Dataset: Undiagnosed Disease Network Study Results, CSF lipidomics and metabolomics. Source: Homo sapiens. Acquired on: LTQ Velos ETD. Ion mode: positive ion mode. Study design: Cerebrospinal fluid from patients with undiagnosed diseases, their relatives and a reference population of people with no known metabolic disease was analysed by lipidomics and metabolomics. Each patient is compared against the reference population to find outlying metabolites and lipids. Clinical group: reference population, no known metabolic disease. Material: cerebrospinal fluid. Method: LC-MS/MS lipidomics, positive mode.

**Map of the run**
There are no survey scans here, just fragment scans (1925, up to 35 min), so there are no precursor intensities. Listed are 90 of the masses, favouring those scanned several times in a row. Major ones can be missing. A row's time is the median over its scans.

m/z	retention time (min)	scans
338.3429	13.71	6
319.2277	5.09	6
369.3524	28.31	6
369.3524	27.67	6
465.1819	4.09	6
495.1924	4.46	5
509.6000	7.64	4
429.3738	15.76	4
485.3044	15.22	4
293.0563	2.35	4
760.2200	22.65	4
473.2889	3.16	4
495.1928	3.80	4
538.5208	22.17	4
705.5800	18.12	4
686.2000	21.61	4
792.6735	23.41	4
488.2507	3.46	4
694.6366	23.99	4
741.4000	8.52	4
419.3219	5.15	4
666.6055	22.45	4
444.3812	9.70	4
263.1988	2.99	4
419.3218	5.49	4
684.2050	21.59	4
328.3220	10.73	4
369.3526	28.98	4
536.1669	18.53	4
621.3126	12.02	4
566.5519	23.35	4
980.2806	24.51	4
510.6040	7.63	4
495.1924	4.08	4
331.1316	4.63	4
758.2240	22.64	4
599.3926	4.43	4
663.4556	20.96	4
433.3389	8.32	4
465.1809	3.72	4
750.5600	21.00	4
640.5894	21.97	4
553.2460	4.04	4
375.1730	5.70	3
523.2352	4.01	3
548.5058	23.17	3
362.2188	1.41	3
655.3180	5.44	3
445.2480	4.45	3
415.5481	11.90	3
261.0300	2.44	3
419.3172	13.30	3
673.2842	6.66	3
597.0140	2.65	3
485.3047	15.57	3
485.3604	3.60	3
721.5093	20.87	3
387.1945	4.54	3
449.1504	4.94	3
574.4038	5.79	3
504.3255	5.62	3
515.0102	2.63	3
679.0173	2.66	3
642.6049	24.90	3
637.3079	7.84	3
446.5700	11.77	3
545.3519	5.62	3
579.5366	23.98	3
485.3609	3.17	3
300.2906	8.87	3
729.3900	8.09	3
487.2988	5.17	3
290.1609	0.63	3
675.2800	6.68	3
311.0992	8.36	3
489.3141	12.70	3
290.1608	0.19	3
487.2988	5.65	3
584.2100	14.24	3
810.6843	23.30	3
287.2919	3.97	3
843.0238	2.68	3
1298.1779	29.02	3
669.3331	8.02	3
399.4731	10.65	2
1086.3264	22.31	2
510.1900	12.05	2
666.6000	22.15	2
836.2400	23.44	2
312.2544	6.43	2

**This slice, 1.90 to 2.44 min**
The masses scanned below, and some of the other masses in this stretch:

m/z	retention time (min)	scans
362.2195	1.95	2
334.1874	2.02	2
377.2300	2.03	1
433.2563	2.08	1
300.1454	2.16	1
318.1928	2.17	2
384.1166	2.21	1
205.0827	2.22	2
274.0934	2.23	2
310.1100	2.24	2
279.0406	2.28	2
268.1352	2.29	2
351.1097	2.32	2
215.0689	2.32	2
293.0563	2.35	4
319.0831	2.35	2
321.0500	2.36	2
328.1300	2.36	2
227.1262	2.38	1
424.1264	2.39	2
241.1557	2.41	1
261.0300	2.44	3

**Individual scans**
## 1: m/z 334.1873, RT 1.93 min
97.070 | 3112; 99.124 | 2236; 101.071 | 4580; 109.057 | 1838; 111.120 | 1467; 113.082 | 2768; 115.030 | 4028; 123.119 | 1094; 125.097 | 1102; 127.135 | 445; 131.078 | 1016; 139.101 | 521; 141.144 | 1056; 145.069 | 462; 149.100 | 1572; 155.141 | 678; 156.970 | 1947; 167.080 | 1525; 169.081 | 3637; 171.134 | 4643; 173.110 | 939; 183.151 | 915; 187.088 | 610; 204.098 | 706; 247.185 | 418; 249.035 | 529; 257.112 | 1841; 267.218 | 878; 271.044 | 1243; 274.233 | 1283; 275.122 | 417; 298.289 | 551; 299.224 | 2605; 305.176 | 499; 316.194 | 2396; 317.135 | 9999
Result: Best ion formula, uncertain: C15H28NO7+. This scan alone may not settle the call. Some main peaks are unassigned, so the spectrum may be mixed.

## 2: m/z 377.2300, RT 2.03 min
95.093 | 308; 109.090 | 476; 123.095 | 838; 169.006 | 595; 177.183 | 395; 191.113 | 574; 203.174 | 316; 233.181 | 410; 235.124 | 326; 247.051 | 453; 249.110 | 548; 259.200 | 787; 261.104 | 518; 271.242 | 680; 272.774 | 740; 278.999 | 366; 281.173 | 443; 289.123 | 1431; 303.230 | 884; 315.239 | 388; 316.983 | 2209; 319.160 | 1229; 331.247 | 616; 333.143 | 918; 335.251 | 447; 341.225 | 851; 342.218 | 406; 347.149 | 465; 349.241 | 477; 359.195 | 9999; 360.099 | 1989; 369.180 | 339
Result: Best ion formula, uncertain: C20H34NaO5+. This scan alone may not settle the call. Some main peaks are unassigned, so the spectrum may be mixed.

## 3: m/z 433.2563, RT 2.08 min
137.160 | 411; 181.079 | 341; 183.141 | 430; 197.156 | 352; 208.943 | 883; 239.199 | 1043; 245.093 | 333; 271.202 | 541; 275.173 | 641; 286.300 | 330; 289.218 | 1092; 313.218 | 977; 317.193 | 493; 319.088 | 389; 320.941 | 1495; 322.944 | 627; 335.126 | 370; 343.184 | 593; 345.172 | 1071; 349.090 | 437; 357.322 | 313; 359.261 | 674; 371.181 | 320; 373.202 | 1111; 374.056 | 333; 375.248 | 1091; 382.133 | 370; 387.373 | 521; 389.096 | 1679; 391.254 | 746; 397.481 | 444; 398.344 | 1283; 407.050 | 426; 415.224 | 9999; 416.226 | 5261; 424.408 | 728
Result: Candidate ion formulas, none certain: C20H37N2O8+ 0.30. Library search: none.

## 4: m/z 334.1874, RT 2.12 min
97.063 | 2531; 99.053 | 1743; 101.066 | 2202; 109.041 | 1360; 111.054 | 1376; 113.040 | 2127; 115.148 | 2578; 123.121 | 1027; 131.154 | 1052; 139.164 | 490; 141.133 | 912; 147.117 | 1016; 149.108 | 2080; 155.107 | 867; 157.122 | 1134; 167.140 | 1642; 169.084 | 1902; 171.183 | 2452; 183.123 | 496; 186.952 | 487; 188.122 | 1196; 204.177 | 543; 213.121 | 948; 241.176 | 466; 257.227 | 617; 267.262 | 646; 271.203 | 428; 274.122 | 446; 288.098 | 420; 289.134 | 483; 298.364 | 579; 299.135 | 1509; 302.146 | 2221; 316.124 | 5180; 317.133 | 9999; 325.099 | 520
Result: Ion formula C15H28NO7+; adduct and structure open. This scan alone may not settle the call. Some main peaks are unassigned, so the spectrum may be mixed.

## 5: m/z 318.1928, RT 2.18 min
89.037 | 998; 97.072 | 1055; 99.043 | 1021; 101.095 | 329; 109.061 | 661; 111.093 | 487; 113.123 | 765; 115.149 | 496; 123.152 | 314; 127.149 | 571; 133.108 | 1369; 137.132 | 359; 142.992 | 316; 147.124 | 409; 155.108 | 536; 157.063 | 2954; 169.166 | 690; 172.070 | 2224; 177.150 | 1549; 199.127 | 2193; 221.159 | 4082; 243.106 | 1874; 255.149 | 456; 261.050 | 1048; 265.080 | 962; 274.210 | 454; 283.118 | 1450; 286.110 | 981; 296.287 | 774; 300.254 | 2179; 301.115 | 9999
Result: Ion formula C15H28NO6+; adduct and structure open. This scan alone may not settle the call. Some main peaks are unassigned, so the spectrum may be mixed.

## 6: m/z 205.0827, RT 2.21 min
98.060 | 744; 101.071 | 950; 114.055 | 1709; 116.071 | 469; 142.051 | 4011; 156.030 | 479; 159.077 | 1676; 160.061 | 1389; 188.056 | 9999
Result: Likely formula C7H12N2O5 ([M+H]+, ion C7H13N2O5+). Confidence 0.75.
Assigned peaks: m/z 188.056 C7H10NO5+ loss of NH3; m/z 160.061 C6H10NO4+ loss of CH3NO; m/z 159.077 C6H11N2O3+ loss of CH2O2; m/z 156.030 C6H6NO4+; m/z 142.051 C6H8NO3+ loss of CH5NO2; m/z 116.071 C5H10NO2+ loss of C2H3NO3; m/z 114.055 C5H8NO2+ loss of C2H5NO3; m/z 101.071 C4H9N2O+; m/z 98.060 C5H8NO+

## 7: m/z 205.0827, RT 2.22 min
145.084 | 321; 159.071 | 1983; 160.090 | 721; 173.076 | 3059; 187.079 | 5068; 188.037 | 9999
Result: Ion formula C7H13N2O5+; adduct and structure open. This scan alone may not settle the call. Some main peaks are unassigned, so the spectrum may be mixed.

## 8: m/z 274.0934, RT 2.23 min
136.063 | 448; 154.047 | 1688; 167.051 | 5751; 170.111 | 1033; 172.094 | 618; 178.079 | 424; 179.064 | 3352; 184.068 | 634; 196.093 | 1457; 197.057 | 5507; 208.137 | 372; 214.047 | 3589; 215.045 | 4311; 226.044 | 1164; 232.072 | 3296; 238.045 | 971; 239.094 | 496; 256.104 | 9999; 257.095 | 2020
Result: Ion formula C11H16NO7+; adduct and structure open. This scan alone may not settle the call. Some main peaks are unassigned, so the spectrum may be mixed.

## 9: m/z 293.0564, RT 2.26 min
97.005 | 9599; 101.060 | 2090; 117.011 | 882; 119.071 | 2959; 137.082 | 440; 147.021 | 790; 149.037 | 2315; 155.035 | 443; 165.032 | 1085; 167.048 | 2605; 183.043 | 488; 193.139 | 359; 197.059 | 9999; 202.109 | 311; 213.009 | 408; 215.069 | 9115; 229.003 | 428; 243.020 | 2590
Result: Low-mass fragments fit 119.071 C5H11O3+. Candidate ion formulas, none certain: C14H14O5P+ 0.38. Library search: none.

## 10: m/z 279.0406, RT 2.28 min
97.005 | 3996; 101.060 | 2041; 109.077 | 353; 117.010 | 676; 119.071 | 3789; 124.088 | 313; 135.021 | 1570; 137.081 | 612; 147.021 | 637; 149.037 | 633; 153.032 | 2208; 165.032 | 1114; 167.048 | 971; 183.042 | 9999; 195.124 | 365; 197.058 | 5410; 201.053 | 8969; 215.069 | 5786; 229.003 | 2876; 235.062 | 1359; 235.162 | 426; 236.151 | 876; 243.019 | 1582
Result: Neutral losses: 2 H2O to 243.019. Low-mass fragments fit 119.071 C5H11O3+. No confident formula. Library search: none.

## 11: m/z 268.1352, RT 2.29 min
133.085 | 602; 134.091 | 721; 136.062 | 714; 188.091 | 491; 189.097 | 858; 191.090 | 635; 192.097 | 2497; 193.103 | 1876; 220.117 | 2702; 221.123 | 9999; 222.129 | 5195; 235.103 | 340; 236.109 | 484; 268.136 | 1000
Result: Neutral losses: CH2O2 to 222.129, C2H5NO2 to 193.103. No confident formula. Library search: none.

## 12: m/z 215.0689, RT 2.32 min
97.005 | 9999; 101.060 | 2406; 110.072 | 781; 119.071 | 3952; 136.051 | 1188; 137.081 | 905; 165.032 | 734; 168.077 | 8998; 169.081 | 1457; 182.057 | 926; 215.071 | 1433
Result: Best ion formula, uncertain: C11H12NaO3+. This scan alone may not settle the call. Confidence 0.73.
Assigned peaks: m/z 215.071 precursor; m/z 101.060 C5H9O2+

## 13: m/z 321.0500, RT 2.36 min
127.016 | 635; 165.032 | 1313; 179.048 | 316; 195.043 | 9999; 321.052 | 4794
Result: Candidate ion formulas, none certain: C8H19O9P2+ 0.50; C10H14N2O8P+ 0.14. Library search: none.

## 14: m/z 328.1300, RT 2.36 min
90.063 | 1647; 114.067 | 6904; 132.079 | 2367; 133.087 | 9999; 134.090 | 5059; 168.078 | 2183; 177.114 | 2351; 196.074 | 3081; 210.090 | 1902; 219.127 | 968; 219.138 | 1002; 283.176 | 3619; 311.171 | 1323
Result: Tentatively Clofibride, CN(C)C(=O)CCCOC(=O)C(C)(C)Oc1ccc(Cl)cc1 (C16H22ClNO4, [M+H]+). This scan alone may not settle the call. Confidence 0.57.
Chance of each structure for C16H22ClNO4 [M+H]+: Clofibride, CN(C)C(=O)CCCOC(=O)C(C)(C)Oc1ccc(Cl)cc1: 57%; something else: 43%
Assigned peaks: m/z 219.138 C14H19O2+; m/z 210.090 C8H17ClNO3+; m/z 196.074 C7H15ClNO3+; m/z 168.078 C6H15ClNO2+

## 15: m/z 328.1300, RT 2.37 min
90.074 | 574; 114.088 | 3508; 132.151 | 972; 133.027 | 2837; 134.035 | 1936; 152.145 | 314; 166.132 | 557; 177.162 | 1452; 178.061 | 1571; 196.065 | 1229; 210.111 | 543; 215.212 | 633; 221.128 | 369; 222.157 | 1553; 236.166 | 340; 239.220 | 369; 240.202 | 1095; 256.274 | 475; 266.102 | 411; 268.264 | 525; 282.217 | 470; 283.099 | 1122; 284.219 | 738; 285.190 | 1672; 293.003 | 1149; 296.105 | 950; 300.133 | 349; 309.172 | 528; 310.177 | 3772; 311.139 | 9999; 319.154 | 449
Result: Best ion formula, uncertain: C16H23ClNO4+.

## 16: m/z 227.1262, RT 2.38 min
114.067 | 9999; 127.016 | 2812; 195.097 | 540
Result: Possibly a dimer of the ion at 114.067. Candidate ion formulas, none certain: C12H19O4+ 0.11. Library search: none.

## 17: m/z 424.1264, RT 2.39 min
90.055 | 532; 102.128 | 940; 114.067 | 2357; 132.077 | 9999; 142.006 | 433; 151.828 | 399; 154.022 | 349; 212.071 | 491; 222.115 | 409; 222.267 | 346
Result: Low-mass fragments fit 102.128 C6H16N+, 90.055 C3H8NO2+. No confident formula. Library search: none.

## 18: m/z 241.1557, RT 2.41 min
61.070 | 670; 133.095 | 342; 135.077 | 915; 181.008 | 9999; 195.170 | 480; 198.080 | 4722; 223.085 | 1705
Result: Best ion formula, uncertain: C12H21N2O3+. This scan alone may not settle the call.

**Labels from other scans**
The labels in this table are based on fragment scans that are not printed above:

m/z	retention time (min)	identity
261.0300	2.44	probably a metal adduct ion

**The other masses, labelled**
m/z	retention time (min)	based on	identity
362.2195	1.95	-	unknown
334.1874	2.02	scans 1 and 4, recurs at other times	tentatively C15H28NO7+ (the spectrum may be mixed) (perhaps background, or a peak's tail)
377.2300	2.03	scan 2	tentatively C20H34NaO5+ (the spectrum may be mixed)
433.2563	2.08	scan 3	unknown
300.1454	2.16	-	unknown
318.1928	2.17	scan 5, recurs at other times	probably C15H28NO6+ (the spectrum may be mixed) (perhaps background, or a peak's tail)
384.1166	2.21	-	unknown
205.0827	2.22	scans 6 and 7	probably C7H12N2O5 [M+H]+
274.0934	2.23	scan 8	probably C11H16NO7+ (the spectrum may be mixed)
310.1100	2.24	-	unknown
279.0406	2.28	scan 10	unknown
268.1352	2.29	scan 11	unknown
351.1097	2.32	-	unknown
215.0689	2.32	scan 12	tentatively C11H12NaO3+
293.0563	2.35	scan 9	unknown
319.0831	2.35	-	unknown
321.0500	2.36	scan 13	unknown
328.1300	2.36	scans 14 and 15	tentatively Clofibride, C16H22ClNO4 [M+H]+
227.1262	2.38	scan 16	unknown
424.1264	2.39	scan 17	unknown
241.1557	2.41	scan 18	tentatively C12H21N2O3+